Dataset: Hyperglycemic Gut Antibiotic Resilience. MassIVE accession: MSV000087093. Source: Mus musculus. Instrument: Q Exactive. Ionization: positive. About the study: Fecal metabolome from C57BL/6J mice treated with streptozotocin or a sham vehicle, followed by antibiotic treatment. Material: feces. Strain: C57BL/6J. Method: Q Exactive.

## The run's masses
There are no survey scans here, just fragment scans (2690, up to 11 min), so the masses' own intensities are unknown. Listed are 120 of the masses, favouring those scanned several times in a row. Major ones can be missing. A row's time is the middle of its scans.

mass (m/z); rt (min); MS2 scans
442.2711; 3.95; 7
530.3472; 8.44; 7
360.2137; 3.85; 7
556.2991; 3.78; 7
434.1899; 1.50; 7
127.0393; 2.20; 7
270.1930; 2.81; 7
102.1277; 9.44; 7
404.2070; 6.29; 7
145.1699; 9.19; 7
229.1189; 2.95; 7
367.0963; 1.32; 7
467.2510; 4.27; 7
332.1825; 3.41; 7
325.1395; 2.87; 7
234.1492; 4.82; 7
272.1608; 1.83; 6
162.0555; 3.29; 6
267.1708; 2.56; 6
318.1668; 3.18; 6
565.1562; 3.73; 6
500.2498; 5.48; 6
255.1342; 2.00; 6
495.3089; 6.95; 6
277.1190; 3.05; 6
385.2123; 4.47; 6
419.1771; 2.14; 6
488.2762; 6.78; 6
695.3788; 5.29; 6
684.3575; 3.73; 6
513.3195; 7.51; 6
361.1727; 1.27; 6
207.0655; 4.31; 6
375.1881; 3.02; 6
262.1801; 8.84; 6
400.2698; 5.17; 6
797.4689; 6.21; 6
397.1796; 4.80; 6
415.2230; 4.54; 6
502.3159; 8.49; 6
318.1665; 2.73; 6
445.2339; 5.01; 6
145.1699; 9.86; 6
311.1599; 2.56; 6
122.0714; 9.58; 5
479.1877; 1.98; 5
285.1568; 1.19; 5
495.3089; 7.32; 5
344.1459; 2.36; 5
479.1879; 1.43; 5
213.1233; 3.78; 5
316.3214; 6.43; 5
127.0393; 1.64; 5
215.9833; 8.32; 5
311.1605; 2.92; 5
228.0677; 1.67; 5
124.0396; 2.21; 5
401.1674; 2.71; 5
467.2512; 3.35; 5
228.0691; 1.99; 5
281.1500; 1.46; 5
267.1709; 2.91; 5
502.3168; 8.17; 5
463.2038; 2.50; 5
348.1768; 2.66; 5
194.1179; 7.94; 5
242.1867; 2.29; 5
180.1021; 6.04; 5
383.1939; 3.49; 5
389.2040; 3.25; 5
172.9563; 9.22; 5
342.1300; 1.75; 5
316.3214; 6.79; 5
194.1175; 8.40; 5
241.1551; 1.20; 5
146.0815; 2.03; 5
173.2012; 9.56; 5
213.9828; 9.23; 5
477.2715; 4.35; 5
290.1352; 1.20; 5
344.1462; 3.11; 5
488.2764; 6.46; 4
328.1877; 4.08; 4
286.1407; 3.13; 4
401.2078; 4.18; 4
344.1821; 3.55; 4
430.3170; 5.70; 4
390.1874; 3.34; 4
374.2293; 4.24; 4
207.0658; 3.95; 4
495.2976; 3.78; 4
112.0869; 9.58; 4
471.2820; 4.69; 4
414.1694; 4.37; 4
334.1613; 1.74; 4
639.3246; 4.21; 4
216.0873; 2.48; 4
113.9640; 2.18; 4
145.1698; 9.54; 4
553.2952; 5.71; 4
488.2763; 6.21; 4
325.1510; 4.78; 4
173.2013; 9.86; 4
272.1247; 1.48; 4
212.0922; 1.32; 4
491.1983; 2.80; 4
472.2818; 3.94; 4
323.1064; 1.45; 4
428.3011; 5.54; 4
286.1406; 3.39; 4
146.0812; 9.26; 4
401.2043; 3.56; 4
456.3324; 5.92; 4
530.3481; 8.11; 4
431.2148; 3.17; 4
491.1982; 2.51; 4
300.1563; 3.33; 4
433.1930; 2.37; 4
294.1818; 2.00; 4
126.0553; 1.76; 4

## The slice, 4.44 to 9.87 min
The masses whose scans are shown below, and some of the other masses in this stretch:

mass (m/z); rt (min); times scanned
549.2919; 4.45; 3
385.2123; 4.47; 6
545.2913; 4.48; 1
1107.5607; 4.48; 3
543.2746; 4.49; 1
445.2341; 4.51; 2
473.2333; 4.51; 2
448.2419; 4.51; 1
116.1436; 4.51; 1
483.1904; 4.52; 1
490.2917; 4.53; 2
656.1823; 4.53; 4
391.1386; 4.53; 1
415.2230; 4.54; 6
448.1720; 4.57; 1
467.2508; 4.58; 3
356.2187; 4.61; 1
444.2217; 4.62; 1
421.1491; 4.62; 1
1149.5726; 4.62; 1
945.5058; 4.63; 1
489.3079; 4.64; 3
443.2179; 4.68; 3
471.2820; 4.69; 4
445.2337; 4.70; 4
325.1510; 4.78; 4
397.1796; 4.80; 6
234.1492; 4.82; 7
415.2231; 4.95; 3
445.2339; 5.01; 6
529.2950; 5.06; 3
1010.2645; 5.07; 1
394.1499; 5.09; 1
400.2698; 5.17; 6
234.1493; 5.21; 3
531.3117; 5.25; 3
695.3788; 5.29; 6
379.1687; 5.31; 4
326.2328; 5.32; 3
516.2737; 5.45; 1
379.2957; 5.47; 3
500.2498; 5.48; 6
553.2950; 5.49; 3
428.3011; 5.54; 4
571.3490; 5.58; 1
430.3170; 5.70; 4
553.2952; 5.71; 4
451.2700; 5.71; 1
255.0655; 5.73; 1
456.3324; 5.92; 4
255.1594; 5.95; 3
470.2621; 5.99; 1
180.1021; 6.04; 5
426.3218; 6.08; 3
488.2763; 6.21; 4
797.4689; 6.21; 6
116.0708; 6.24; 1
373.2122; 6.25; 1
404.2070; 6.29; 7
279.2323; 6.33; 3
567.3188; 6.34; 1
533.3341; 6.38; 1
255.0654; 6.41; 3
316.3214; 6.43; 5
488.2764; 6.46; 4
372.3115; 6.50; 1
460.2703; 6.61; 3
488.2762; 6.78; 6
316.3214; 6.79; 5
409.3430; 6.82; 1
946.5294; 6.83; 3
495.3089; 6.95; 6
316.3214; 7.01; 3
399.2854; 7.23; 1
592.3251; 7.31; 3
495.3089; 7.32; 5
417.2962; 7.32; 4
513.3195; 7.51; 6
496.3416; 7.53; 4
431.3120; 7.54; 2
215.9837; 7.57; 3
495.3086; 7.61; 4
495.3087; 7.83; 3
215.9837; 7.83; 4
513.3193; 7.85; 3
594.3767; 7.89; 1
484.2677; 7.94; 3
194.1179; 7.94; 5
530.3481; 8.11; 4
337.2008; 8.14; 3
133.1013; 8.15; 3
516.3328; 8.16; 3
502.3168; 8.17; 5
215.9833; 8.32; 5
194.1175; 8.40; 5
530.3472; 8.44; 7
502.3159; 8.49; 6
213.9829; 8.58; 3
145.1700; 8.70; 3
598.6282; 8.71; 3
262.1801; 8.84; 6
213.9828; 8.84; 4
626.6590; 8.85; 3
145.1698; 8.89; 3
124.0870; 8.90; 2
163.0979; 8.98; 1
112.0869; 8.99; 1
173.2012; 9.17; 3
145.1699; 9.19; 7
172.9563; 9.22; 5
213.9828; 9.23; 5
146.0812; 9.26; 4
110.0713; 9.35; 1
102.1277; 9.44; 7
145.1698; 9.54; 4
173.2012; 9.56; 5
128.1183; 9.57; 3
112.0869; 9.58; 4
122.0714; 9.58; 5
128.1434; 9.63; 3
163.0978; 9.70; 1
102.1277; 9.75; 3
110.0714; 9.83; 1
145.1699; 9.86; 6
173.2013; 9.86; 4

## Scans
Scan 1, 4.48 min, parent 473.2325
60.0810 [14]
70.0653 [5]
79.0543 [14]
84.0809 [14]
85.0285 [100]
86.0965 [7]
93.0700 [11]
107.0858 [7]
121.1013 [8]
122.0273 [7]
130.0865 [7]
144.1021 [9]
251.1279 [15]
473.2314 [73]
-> Best ion formula, uncertain: C22H37N2O7S+. A better scan would help confirm this.
Annotated peaks: 60.0810 = C3H10N+; 70.0653 = C4H8N+; 79.0543 = C6H7+; 84.0809 = C5H10N+; 85.0285 = C4H5O2+; 86.0965 = C5H12N+; 93.0700 = C7H9+; 107.0858 = C8H11+; 121.1013 = C9H13+; 122.0273 = C3H8NO2S+; 130.0865 = C6H12NO2+; 144.1021 = C7H14NO2+; 251.1279 = C14H19O4+; 473.2314 = precursor

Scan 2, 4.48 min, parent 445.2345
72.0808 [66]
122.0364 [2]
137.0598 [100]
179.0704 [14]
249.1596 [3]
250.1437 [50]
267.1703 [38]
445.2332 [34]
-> [M+H]+ of C24H32N2O6; best candidate, uncertain: JBIR-94, COc1cc(CCC(=O)NCCCCNC(=O)CCc2ccc(O)c(OC)c2)ccc1O. Likely class: Phenols.
Chance of each structure for C24H32N2O6 [M+H]+: JBIR-94, COc1cc(CCC(=O)NCCCCNC(=O)CCc2ccc(O)c(OC)c2)ccc1O 69%; none of these 31%
Annotated peaks: 72.0808 = C4H10N+; 137.0598 = C8H9O2+; 179.0704 = C10H11O3+; 250.1437 = C14H20NO3+; 267.1703 = C14H23N2O3+; 445.2332 = precursor

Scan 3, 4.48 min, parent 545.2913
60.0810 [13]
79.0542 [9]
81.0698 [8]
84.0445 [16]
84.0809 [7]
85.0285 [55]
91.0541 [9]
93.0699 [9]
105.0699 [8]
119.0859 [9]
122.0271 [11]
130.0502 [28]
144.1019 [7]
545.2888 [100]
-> Small ions: 144.1019 C7H14NO2+, 130.0502 C5H8NO3+, 119.0859 C9H11+, 105.0699 C8H9+, 93.0699 C7H9+, 91.0541 C7H7+, 85.0285 C4H5O2+, 84.0809 C5H10N+, 84.0445 C4H6NO+, 81.0698 C6H9+, 79.0542 C6H7+, 60.0810 C3H10N+. Commonly read as 91.0541 (benzyl or tropylium), 85.0285 (the acylcarnitine marker), 84.0445 (glutamate or glutamine fragment), though other structures fit.

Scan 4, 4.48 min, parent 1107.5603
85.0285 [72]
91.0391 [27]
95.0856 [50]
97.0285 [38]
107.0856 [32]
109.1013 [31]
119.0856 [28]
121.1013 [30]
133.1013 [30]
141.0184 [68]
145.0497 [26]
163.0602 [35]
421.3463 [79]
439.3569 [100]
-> Tentatively CC1(C)CC2C3=CCC4C5(C)CCC(OC6OC(C(=O)O)C(O)C(O)C6OC6OC(CO)C(O)C(O)C6OC6OC(CO)C(O)C(O)C6O)C(C)(CO)C5CCC4(C)C3(C)CCC2(C)C(OC2OCC(O)C(O)C2O)C1O or a related isomer (C53H86O24, [M+H]+). Likely class: Prenol lipids.
Annotated peaks: 85.0285 = C4H5O2+; 91.0391 = C3H7O3+; 95.0856 = C7H11+; 97.0285 = C5H5O2+; 107.0856 = C8H11+; 109.1013 = C8H13+; 119.0856 = C9H11+; 121.1013 = C9H13+; 133.1013 = C10H13+; 141.0184 = C6H5O4+; 145.0497 = C6H9O4+; 163.0602 = C6H11O5+; 421.3463 = C30H45O+; 439.3569 = C30H47O2+

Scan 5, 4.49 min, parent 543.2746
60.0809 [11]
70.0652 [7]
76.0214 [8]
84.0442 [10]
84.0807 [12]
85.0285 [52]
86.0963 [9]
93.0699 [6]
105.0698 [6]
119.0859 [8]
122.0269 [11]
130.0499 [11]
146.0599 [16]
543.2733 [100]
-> Ranked ion formulas (unconfirmed): C26H43N2O8S+ 0.54. If C26H43N2O8S+: peaks explained: 146.0599 C9H8NO+, 130.0499 C5H8NO3+, 122.0269 C3H8NO2S+, 119.0859 C9H11+, 105.0698 C8H9+, 93.0699 C7H9+, 86.0963 C5H12N+, 85.0285 C4H5O2+, 84.0807 C5H10N+, 84.0442 C4H6NO+, 76.0214 C2H6NS+, 70.0652 C4H8N+, 60.0809 C3H10N+.

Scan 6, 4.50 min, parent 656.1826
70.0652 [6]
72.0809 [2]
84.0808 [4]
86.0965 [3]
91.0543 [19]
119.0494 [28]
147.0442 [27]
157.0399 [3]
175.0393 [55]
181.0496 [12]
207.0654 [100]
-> Ion C28H34NO17+, likely [M+NH4]+ of C28H30O17; structure open. Likely class: Organooxygen compounds.
Annotated peaks: 91.0543 = C7H7+; 119.0494 = C8H7O+; 147.0442 = C9H7O2+; 175.0393 = C10H7O3+; 181.0496 = C9H9O4+; 207.0654 = C11H11O4+

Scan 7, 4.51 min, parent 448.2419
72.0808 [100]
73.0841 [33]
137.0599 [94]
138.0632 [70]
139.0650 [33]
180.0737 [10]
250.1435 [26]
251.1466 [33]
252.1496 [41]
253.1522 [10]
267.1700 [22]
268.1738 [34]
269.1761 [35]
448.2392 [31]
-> Small ions: 72.0808 C4H10N+.

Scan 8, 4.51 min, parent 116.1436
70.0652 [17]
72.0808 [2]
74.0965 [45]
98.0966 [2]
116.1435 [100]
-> Ion C7H18N+, likely [M+H]+ of C7H17N; structure open. Likely class: Organonitrogen compounds.
Chance of each structure for C7H17N [M+H]+: Butylisopropylamine, CCCCNC(C)C 17%; methanidyl(dipropyl)azanium, [CH2-][NH+](CCC)CCC 3%; none of these 80%
Annotated peaks: 72.0808 = C4H10N+ (loss of C3H8); 74.0965 = C4H12N+ (loss of C3H6); 116.1435 = precursor

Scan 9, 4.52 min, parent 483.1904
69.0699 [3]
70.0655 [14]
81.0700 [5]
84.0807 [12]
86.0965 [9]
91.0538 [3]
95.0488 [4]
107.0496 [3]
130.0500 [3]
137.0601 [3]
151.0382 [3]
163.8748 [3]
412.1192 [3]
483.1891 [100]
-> Appears at about the same time as scan 2, and together they fit one molecule, C24H32N2O6, as [M+H]+ there and [M+K]+ here. So this ion is probably C24H32KN2O6+.
Annotated peaks: 69.0699 = C5H9+; 70.0655 = C4H8N+; 81.0700 = C6H9+; 84.0807 = C5H10N+; 86.0965 = C5H12N+; 91.0538 = C7H7+; 95.0488 = C6H7O+; 107.0496 = C7H7O+; 130.0500 = C5H8NO3+; 137.0601 = C8H9O2+; 151.0382 = C8H7O3+; 483.1891 = precursor

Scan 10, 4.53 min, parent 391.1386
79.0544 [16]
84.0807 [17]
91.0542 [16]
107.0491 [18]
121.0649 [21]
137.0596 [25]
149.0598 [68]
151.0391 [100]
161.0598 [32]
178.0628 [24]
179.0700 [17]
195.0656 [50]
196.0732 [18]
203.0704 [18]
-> Ranked ion formulas (unconfirmed): C14H24N4O7P+ 0.10. Small ions: 121.0649 C8H9O+, 107.0491 C7H7O+, 91.0542 C7H7+, 84.0807 C5H10N+, 79.0544 C6H7+. Commonly read as 91.0542 (benzyl or tropylium), 84.0807 (lysine or pipecolate immonium), though other structures fit.

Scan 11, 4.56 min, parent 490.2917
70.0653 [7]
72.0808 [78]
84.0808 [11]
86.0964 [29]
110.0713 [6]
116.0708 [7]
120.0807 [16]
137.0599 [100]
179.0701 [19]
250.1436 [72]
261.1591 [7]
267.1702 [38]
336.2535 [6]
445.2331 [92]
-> Ranked ion formulas (unconfirmed): C26H40N3O6+ 0.45. Neutral losses: C2H7N to 445.2331. Small ions: 120.0807 C8H10N+, 116.0708 C5H10NO2+, 110.0713 C5H8N3+, 86.0964 C5H12N+, 84.0808 C5H10N+, 72.0808 C4H10N+, 70.0653 C4H8N+. Commonly read as 120.0807 (phenylalanine immonium), 86.0964 (leucine or isoleucine immonium), though other structures fit.

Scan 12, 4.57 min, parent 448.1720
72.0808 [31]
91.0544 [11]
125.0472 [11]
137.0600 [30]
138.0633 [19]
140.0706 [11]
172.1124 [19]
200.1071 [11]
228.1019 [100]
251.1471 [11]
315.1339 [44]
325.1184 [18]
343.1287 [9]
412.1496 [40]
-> Best ion formula, uncertain: C24H27NNaO6+. This ion alone may not settle the call.
Annotated peaks: 72.0808 = C4H10N+; 91.0544 = C7H7+; 125.0472 = C6H7NO2+•; 137.0600 = C8H9O2+; 140.0706 = C7H10NO2+; 172.1124 = C12H14N+; 200.1071 = C13H14NO+; 228.1019 = C14H14NO2+

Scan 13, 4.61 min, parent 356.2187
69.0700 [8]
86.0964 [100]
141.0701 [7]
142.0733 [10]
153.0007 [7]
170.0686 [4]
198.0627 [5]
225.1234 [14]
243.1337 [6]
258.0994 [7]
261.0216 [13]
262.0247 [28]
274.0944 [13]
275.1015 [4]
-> Small ions: 141.0701 C11H9+, 86.0964 C5H12N+, 69.0700 C5H9+. Commonly read as 86.0964 (leucine or isoleucine immonium), though other structures fit.

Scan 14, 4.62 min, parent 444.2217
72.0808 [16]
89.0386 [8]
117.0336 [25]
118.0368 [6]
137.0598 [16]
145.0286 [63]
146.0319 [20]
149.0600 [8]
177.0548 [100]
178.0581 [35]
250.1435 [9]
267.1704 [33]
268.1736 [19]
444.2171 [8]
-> Ion formula C24H31N2O6+; adduct and structure open. Likely class: Cinnamic acids and derivatives. The selected precursor is its M+1 isotope peak.

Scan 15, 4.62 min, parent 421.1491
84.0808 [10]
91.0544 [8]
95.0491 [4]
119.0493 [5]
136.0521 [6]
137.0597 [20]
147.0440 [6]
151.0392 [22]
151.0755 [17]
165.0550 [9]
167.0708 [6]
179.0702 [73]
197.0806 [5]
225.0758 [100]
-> Ranked ion formulas (unconfirmed): C15H26N4O8P+ 0.14. Small ions: 167.0708 C9H11O3+, 91.0544 C7H7+, 84.0808 C5H10N+.

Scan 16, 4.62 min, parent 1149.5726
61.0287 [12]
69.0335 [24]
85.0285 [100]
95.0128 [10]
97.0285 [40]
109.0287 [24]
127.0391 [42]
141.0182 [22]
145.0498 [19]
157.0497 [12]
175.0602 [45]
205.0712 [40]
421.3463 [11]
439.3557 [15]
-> Tentatively CC(=O)OC1CC(C)(C)CC2C3=CCC4C5(C)CCC(OC6OC(C(=O)O)C(O)C(OC7OCC(O)C(O)C7OC7OC(CO)C(O)C(O)C7O)C6OC6OC(CO)C(O)C(O)C6O)C(C)(C)C5CCC4(C)C3(C)CC(O)C12CO or a related isomer (C55H88O25, [M+H]+).
Annotated peaks: 61.0287 = C2H5O2+; 69.0335 = C4H5O+; 85.0285 = C4H5O2+; 95.0128 = C5H3O2+; 97.0285 = C5H5O2+; 109.0287 = C6H5O2+; 127.0391 = C6H7O3+; 141.0182 = C6H5O4+; 145.0498 = C6H9O4+; 157.0497 = C7H9O4+; 175.0602 = C7H11O5+; 205.0712 = C8H13O6+; 421.3463 = C30H45O+; 439.3557 = C30H47O2+

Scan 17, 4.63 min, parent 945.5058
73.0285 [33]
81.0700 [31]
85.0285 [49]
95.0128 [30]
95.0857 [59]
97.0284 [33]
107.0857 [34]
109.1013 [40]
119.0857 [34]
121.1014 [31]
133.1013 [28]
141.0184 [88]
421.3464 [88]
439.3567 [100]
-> Small ions: 141.0184 C6H5O4+, 133.1013 C10H13+, 121.1014 C9H13+, 119.0857 C9H11+, 109.1013 C8H13+, 107.0857 C8H11+, 97.0284 C5H5O2+, 95.0857 C7H11+, 95.0128 C5H3O2+, 85.0285 C4H5O2+, 81.0700 C6H9+, 73.0285 C3H5O2+.

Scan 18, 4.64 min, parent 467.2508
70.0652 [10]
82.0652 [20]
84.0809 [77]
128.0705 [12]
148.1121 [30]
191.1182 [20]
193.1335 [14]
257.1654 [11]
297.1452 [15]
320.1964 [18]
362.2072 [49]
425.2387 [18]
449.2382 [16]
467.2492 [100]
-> Ion C22H35N4O7+, likely [M+H]+ of C22H34N4O7; structure open. Likely class: Carboxylic acids and derivatives.
Annotated peaks: 70.0652 = C4H8N+; 82.0652 = C5H8N+; 84.0809 = C5H10N+; 128.0705 = C6H10NO2+; 148.1121 = C10H14N+; 191.1182 = C11H15N2O+; 193.1335 = C11H17N2O+; 257.1654 = C16H21N2O+; 297.1452 = C14H21N2O5+; 320.1964 = C17H26N3O3+; 362.2072 = C19H28N3O4+; 425.2387 = C20H33N4O6+ (loss of C2H2O); 449.2382 = C22H33N4O6+ (loss of H2O); 467.2492 = precursor

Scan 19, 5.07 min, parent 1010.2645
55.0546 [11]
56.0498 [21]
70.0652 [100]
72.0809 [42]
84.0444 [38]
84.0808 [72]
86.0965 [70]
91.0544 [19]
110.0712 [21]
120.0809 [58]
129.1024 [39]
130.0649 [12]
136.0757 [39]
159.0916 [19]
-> Small ions: 159.0916 C10H11N2+, 136.0757 C8H10NO+, 130.0649 C9H8N+, 129.1024 C6H13N2O+, 120.0809 C8H10N+, 110.0712 C5H8N3+, 91.0544 C7H7+, 86.0965 C5H12N+, 84.0808 C5H10N+, 84.0444 C4H6NO+, 72.0809 C4H10N+, 70.0652 C4H8N+, 56.0498 C3H6N+, 55.0546 C4H7+. Commonly read as 159.0916 (tryptophan immonium), 136.0757 (tyrosine immonium), 120.0809 (phenylalanine immonium), though other structures fit.

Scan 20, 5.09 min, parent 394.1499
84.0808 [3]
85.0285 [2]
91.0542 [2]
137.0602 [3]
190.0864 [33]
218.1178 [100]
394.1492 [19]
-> Ion C19H24NO8+, likely [M+H]+ of C19H23NO8; structure open.
Annotated peaks: 190.0864 = C11H12NO2+; 218.1178 = C13H16NO2+; 394.1492 = precursor

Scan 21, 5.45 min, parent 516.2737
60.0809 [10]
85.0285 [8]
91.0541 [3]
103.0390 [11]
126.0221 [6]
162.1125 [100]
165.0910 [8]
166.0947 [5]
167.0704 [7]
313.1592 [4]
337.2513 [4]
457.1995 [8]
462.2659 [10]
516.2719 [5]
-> Small ions: 162.1125 C7H16NO3+, 103.0390 C4H7O3+, 85.0285 C4H5O2+, 60.0809 C3H10N+.

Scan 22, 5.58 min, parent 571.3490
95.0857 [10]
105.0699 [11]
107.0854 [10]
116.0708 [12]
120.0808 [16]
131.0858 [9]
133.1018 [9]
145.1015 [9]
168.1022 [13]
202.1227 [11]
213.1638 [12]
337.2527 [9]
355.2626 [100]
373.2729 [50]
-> Small ions: 145.1015 C11H13+, 133.1018 C10H13+, 131.0858 C10H11+, 120.0808 C8H10N+, 116.0708 C5H10NO2+, 107.0854 C8H11+, 105.0699 C8H9+, 95.0857 C7H11+. Commonly read as 120.0808 (phenylalanine immonium), though other structures fit.

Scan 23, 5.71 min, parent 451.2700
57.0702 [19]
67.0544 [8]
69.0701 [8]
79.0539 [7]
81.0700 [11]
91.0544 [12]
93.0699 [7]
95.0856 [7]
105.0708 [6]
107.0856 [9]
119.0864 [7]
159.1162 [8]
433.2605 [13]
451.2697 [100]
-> Best ion formula, uncertain: C25H39O7+.
Annotated peaks: 57.0702 = C4H9+; 67.0544 = C5H7+; 69.0701 = C5H9+; 79.0539 = C6H7+; 81.0700 = C6H9+; 91.0544 = C7H7+; 93.0699 = C7H9+; 95.0856 = C7H11+; 105.0708 = C8H9+; 107.0856 = C8H11+; 119.0864 = C9H11+; 159.1162 = C12H15+; 433.2605 = C25H37O6+ (loss of H2O); 451.2697 = precursor

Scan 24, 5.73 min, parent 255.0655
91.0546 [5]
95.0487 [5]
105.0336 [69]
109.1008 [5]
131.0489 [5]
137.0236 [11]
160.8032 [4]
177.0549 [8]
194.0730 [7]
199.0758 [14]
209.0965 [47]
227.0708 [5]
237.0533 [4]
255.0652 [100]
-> Tentatively Hispidol, O=C1C(=Cc2ccc(O)cc2)Oc2cc(O)ccc21 or a related isomer (C15H10O4, [M+H]+).
Chance of each structure for C15H10O4 [M+H]+: Hispidol, O=C1C(=Cc2ccc(O)cc2)Oc2cc(O)ccc21 17%; Daidzein, O=c1c(-c2ccc(O)cc2)coc2cc(O)ccc12 5%; none of these 78%
Annotated peaks: 91.0546 = C7H7+; 105.0336 = C7H5O+; 131.0489 = C9H7O+; 137.0236 = C7H5O3+; 199.0758 = C13H11O2+ (loss of C2O2); 227.0708 = C14H11O3+ (loss of CO); 255.0652 = precursor

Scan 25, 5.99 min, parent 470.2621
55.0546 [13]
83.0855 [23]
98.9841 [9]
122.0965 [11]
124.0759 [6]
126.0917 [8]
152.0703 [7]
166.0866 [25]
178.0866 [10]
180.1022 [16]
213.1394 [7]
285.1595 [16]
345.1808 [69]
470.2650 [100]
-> Small ions: 126.0917 C7H12NO+, 124.0759 C7H10NO+, 122.0965 C8H12N+, 83.0855 C6H11+, 55.0546 C4H7+.

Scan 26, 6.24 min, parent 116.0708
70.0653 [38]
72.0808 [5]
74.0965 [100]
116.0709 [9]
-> Ion formula C5H10NO2+; adduct and structure open.

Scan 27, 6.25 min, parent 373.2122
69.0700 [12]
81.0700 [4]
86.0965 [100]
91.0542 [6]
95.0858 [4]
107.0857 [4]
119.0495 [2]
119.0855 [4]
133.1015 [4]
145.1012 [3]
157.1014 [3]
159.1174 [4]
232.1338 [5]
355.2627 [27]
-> Ranked ion formulas (unconfirmed): C21H29N2O4+ 0.23. Small ions: 91.0542 C7H7+, 86.0965 C5H12N+, 69.0700 C5H9+. Commonly read as 86.0965 (leucine or isoleucine immonium), though other structures fit.

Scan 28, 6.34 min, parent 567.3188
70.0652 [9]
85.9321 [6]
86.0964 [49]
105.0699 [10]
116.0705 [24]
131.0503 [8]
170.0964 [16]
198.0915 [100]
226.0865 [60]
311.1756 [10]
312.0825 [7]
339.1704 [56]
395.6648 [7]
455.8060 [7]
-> Small ions: 170.0964 C12H12N+, 116.0705 C5H10NO2+, 105.0699 C8H9+, 86.0964 C5H12N+, 70.0652 C4H8N+. Commonly read as 86.0964 (leucine or isoleucine immonium), though other structures fit.

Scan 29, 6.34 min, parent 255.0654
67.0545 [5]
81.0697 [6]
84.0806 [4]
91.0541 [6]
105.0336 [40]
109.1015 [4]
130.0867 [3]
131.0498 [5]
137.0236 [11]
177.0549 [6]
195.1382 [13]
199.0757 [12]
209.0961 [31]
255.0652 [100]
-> Tentatively Hispidol, O=C1C(=Cc2ccc(O)cc2)Oc2cc(O)ccc21 or a related isomer (C15H10O4, [M+H]+).
Chance of each structure for C15H10O4 [M+H]+: Hispidol, O=C1C(=Cc2ccc(O)cc2)Oc2cc(O)ccc21 17%; Daidzein, O=c1c(-c2ccc(O)cc2)coc2cc(O)ccc12 5%; none of these 78%
Annotated peaks: 91.0541 = C7H7+; 105.0336 = C7H5O+; 131.0498 = C9H7O+; 137.0236 = C7H5O3+; 199.0757 = C13H11O2+ (loss of C2O2); 255.0652 = precursor

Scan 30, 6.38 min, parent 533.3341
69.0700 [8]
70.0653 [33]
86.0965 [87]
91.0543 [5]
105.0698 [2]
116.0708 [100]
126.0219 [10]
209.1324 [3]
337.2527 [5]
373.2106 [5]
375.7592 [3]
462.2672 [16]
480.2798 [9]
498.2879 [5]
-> Ranked ion formulas (unconfirmed): C28H45N4O6+ 0.08. Small ions: 116.0708 C5H10NO2+, 91.0543 C7H7+, 86.0965 C5H12N+, 70.0653 C4H8N+, 69.0700 C5H9+. Commonly read as 86.0965 (leucine or isoleucine immonium), 70.0653 (proline immonium), though other structures fit.

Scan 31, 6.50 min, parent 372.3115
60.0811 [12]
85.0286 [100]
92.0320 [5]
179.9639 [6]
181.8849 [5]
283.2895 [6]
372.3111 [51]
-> Ion formula C21H42NO4+; adduct and structure open. Likely class: Fatty Acyls.
Annotated peaks: 60.0811 = C3H10N+; 85.0286 = C4H5O2+; 372.3111 = precursor

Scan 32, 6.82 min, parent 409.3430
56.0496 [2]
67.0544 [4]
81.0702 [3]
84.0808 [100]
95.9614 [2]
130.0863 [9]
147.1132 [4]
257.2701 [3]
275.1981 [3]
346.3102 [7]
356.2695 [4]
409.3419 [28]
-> Ion C24H45N2O3+, likely [M+H]+ of C24H44N2O3; structure open.
Annotated peaks: 84.0808 = C5H10N+; 130.0863 = C6H12NO2+; 147.1132 = C6H15N2O2+; 346.3102 = C23H40NO+ (loss of CH5NO2); 409.3419 = precursor

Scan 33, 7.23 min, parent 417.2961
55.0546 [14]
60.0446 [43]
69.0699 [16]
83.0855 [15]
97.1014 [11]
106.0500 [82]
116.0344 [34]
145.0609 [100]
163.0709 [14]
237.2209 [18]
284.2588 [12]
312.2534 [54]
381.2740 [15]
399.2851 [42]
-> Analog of 3-hydroxyhexadecanoyl serine (CCCCCCCCCCCCCC(O)CC(=O)NC(CO)C(=O)O); mass difference +57.0215, +C2H3NO. That gives C21H40N2O6 ([M+H]+). The scaffold is a hypothesis.
Annotated peaks: 55.0546 = C4H7+; 60.0446 = C2H6NO+; 69.0699 = C5H9+; 83.0855 = C6H11+; 97.1014 = C7H13+; 106.0500 = C3H8NO3+; 145.0609 = C5H9N2O3+; 163.0709 = C5H11N2O4+; 237.2209 = C16H29O+; 381.2740 = C21H37N2O4+ (loss of 2 H2O); 399.2851 = C21H39N2O5+ (loss of H2O)

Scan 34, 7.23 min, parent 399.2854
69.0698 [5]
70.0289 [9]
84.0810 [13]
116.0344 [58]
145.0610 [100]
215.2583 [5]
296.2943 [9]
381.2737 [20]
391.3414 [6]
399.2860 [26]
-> Ion formula C21H39N2O5+; adduct and structure open. Likely class: Carboxylic acids and derivatives.
Annotated peaks: 69.0698 = C5H9+; 70.0289 = C3H4NO+; 84.0810 = C5H10N+; 116.0344 = C4H6NO3+; 145.0610 = C5H9N2O3+; 296.2943 = C19H38NO+; 381.2737 = C21H37N2O4+ (loss of H2O); 399.2860 = precursor

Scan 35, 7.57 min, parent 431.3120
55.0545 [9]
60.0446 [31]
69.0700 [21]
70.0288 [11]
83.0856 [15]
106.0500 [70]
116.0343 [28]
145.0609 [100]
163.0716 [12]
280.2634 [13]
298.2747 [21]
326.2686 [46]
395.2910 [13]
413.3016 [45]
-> Ion C22H43N2O6+, likely [M+H]+ of C22H42N2O6; structure open. Likely class: Carboxylic acids and derivatives.
Annotated peaks: 55.0545 = C4H7+; 60.0446 = C2H6NO+; 69.0700 = C5H9+; 70.0288 = C3H4NO+; 83.0856 = C6H11+; 106.0500 = C3H8NO3+; 116.0343 = C4H6NO3+; 145.0609 = C5H9N2O3+; 163.0716 = C5H11N2O4+; 280.2634 = C18H34NO+; 298.2747 = C18H36NO2+; 326.2686 = C19H36NO3+; 395.2910 = C22H39N2O4+ (loss of 2 H2O); 413.3016 = C22H41N2O5+ (loss of H2O)

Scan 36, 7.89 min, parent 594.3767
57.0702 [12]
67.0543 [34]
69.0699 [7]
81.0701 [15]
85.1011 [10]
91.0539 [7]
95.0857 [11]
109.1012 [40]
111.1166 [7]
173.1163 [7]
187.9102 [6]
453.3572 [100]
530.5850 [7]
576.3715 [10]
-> Ion formula C29H57NO9P+; adduct and structure open. Likely class: Glycerophospholipids.
Annotated peaks: 57.0702 = C4H9+; 67.0543 = C5H7+; 69.0699 = C5H9+; 81.0701 = C6H9+; 85.1011 = C6H13+; 91.0539 = C7H7+; 95.0857 = C7H11+; 109.1012 = C8H13+; 111.1166 = C8H15+; 453.3572 = C27H49O5+

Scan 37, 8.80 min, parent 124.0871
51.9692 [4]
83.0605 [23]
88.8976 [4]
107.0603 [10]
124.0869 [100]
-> Ion formula C6H10N3+; adduct and structure open.
Annotated peaks: 83.0605 = C4H7N2+ (loss of C2H3N); 107.0603 = C6H7N2+ (loss of NH3); 124.0869 = precursor

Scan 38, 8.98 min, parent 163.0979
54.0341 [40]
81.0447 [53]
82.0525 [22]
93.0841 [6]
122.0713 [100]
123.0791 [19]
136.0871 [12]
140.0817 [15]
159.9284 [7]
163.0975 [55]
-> Ion formula C8H11N4+; adduct and structure open.
Annotated peaks: 54.0341 = C3H4N+; 81.0447 = C4H5N2+ (loss of C4H6N2); 122.0713 = C6H8N3+ (loss of C2H3N); 123.0791 = C6H9N3+•; 136.0871 = C7H10N3+ (loss of HCN); 163.0975 = precursor

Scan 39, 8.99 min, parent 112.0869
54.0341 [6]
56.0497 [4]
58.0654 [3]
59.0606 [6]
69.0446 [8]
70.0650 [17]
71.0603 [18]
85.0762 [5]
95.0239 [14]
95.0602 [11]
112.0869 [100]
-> Ion formula C5H10N3+; adduct and structure open. May be an in-source fragment.
Annotated peaks: 54.0341 = C3H4N+ (loss of C2H6N2); 56.0497 = C3H6N+ (loss of C2H4N2); 58.0654 = C3H8N+ (loss of C2H2N2); 59.0606 = C2H7N2+ (loss of C3H3N); 69.0446 = C3H5N2+ (loss of C2H5N); 70.0650 = C4H8N+ (loss of CH2N2); 71.0603 = C3H7N2+ (loss of C2H3N); 85.0762 = C4H9N2+ (loss of HCN); 95.0602 = C5H7N2+ (loss of NH3); 112.0869 = precursor

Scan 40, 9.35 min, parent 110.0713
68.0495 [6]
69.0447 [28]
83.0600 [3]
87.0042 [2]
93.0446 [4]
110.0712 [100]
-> Ion formula C5H8N3+; adduct and structure open.
Annotated peaks: 68.0495 = C4H6N+ (loss of CH2N2); 69.0447 = C3H5N2+ (loss of C2H3N); 83.0600 = C4H7N2+ (loss of HCN); 93.0446 = C5H5N2+ (loss of NH3); 110.0712 = precursor

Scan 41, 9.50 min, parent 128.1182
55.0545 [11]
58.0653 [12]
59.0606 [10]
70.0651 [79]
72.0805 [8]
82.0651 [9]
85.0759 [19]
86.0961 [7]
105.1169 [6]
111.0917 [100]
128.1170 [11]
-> Ion C6H14N3+, likely [M+H]+ of C6H13N3; structure open.
Chance of each structure for C6H13N3 [M+H]+: 2-(2-methyl-4,5-dihydroimidazol-1-yl)ethanamine, CC1=NCCN1CCN 23%; (2-methyl-1,4,5,6-tetrahydropyrimidin-6-yl)methanamine, CC1=NCCC(CN)N1 6%; 2,6-dimethyl-1,4,5,6-tetrahydropyrimidin-4-amine, CC1=NC(N)CC(C)N1 4%; none of these 67%
Annotated peaks: 55.0545 = C4H7+ (loss of C2H7N3); 58.0653 = C3H8N+ (loss of C3H6N2); 59.0606 = C2H7N2+ (loss of C4H7N); 70.0651 = C4H8N+ (loss of C2H6N2); 72.0805 = C4H10N+ (loss of C2H4N2); 82.0651 = C5H8N+ (loss of CH6N2); 85.0759 = C4H9N2+ (loss of C2H5N); 86.0961 = C5H12N+ (loss of CH2N2); 111.0917 = C6H11N2+ (loss of NH3); 128.1170 = precursor

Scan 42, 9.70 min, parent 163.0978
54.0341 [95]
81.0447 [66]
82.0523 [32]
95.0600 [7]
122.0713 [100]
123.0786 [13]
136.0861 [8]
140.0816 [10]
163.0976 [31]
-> Ion formula C8H11N4+; adduct and structure open.
Annotated peaks: 54.0341 = C3H4N+; 81.0447 = C4H5N2+ (loss of C4H6N2); 95.0600 = C5H7N2+ (loss of C3H4N2); 122.0713 = C6H8N3+ (loss of C2H3N); 123.0786 = C6H9N3+•; 136.0861 = C7H10N3+ (loss of HCN); 163.0976 = precursor

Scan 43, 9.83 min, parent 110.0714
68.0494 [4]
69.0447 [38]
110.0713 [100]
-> Ion formula C5H8N3+; adduct and structure open.
Annotated peaks: 68.0494 = C4H6N+ (loss of CH2N2); 69.0447 = C3H5N2+ (loss of C2H3N); 110.0713 = precursor

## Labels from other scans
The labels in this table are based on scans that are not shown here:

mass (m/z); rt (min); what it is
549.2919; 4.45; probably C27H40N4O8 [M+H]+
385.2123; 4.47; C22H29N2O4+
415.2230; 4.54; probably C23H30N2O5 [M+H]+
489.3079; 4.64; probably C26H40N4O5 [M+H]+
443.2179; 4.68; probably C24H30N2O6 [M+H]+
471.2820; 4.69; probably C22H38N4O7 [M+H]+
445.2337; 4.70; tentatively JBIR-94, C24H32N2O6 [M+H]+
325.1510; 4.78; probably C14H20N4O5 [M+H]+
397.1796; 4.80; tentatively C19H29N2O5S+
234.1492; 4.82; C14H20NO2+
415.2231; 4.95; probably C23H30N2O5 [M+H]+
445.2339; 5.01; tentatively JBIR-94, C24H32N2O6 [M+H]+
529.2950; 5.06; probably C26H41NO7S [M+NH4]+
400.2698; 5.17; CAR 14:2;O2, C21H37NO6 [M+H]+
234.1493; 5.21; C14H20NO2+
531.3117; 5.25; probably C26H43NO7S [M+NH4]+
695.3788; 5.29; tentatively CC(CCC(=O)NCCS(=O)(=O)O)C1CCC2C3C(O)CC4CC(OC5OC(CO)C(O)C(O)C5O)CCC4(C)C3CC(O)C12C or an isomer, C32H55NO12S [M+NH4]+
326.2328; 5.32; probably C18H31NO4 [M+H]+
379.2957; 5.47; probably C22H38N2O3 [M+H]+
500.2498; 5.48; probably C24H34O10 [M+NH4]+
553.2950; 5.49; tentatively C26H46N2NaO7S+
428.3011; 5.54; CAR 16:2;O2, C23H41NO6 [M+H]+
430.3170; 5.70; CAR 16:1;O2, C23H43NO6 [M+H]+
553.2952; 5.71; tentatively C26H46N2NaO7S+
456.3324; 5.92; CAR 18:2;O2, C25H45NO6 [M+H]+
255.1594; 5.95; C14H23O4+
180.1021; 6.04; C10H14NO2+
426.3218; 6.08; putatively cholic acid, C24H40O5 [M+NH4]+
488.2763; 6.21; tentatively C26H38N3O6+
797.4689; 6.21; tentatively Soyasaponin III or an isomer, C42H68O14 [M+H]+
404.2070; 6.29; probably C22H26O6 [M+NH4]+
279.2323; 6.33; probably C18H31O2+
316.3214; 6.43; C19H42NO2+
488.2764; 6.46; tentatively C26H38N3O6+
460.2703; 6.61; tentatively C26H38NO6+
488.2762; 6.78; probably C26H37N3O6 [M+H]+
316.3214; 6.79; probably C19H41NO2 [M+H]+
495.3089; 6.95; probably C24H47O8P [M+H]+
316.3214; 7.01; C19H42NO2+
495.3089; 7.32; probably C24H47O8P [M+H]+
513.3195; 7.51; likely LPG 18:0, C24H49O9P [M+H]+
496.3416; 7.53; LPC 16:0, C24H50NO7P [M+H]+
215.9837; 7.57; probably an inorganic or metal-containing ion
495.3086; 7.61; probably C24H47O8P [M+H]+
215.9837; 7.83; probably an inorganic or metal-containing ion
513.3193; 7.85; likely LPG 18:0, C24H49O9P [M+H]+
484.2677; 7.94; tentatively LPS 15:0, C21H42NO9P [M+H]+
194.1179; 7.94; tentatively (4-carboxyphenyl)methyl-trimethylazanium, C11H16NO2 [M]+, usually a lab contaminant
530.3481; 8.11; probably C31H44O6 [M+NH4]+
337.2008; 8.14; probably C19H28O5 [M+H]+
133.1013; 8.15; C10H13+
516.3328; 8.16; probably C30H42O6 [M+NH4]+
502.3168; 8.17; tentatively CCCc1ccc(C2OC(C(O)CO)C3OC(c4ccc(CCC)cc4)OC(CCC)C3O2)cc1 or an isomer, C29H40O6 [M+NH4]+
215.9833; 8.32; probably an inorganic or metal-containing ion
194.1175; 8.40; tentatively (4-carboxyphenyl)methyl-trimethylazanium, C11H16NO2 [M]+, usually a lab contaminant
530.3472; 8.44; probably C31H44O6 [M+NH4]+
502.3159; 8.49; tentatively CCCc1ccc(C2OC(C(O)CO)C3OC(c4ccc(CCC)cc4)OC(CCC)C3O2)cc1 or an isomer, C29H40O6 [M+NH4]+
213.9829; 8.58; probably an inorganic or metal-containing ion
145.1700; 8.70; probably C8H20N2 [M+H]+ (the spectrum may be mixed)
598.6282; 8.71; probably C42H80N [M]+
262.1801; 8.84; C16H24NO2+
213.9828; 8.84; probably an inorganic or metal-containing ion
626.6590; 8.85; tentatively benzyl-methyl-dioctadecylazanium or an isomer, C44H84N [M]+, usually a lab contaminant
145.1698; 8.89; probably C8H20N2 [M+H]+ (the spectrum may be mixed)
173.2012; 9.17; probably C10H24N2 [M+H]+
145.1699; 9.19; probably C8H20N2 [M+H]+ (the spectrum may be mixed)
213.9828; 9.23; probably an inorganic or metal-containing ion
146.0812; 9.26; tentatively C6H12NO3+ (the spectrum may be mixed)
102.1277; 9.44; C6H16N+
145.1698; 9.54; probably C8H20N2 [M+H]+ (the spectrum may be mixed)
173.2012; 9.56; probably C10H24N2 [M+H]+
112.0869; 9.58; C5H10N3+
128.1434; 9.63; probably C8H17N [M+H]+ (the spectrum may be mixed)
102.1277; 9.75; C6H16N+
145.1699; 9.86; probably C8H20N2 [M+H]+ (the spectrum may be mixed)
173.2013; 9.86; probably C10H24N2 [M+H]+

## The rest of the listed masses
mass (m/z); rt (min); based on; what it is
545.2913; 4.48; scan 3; not assigned
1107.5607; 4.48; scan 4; tentatively CC1(C)CC2C3=CCC4C5(C)CCC(OC6OC(C(=O)O)C(O)C(O)C6OC6OC(CO)C(O)C(O)C6OC6OC(CO)C(O)C(O)C6O)C(C)(CO)C5CCC4(C)C3(C)CCC2(C)C(OC2OCC(O)C(O)C2O)C1O or an isomer, C53H86O24 [M+H]+
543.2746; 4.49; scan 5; not assigned
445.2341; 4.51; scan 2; tentatively JBIR-94, C24H32N2O6 [M+H]+
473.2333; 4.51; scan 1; tentatively C22H37N2O7S+
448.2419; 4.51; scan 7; not assigned
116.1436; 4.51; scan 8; probably C7H17N [M+H]+
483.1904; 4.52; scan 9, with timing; probably [M+K]+ of the molecule that gives 445.2341 (tentatively JBIR-94)
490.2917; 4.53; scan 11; not assigned
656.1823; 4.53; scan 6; probably C28H30O17 [M+NH4]+
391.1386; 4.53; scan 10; not assigned
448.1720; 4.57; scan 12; tentatively C24H27NNaO6+
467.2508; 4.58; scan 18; probably C22H34N4O7 [M+H]+
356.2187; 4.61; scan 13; not assigned
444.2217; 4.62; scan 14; perhaps an isotope peak of C24H31N2O6+
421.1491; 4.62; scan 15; not assigned
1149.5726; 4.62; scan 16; tentatively CC(=O)OC1CC(C)(C)CC2C3=CCC4C5(C)CCC(OC6OC(C(=O)O)C(O)C(OC7OCC(O)C(O)C7OC7OC(CO)C(O)C(O)C7O)C6OC6OC(CO)C(O)C(O)C6O)C(C)(C)C5CCC4(C)C3(C)CC(O)C12CO or an isomer, C55H88O25 [M+H]+
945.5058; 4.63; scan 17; not assigned
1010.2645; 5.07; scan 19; not assigned
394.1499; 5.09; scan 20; probably C19H23NO8 [M+H]+
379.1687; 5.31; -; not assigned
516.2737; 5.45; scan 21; not assigned
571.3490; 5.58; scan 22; not assigned
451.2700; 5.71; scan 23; tentatively C25H39O7+
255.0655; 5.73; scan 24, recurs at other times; tentatively Hispidol or an isomer, C15H10O4 [M+H]+ (perhaps background, or a peak's tail)
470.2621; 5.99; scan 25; not assigned
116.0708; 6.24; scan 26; probably C5H10NO2+
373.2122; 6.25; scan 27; not assigned
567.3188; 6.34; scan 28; not assigned
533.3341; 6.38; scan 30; not assigned
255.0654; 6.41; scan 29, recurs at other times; tentatively Hispidol or an isomer, C15H10O4 [M+H]+ (perhaps background, or a peak's tail)
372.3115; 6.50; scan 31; C21H42NO4+
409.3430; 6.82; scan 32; probably C24H44N2O3 [M+H]+
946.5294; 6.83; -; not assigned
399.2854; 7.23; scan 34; C21H39N2O5+
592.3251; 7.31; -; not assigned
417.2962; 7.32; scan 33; probably C21H40N2O6 [M+H]+
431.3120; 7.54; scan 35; probably C22H42N2O6 [M+H]+
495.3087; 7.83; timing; probably [M+H-H2O]+ of the molecule that gives 513.3193 (likely LPG 18:0)
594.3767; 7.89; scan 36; C29H57NO9P+
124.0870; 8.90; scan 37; C6H10N3+
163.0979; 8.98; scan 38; C8H11N4+
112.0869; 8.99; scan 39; C5H10N3+
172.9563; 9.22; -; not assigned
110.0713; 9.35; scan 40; C5H8N3+
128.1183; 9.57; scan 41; probably C6H13N3 [M+H]+
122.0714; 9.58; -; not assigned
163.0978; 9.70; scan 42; C8H11N4+
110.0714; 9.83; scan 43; C5H8N3+

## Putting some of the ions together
- At 4.51 min, 2 masses probably come from one molecule, tentatively JBIR-94 (C24H32N2O6): 445.2341 [M+H]+ and 483.1904 [M+K]+.
- At 7.85 min, 2 masses probably come from one molecule, likely LPG 18:0 (C24H49O9P): 513.3193 [M+H]+ and 495.3087 [M+H-H2O]+.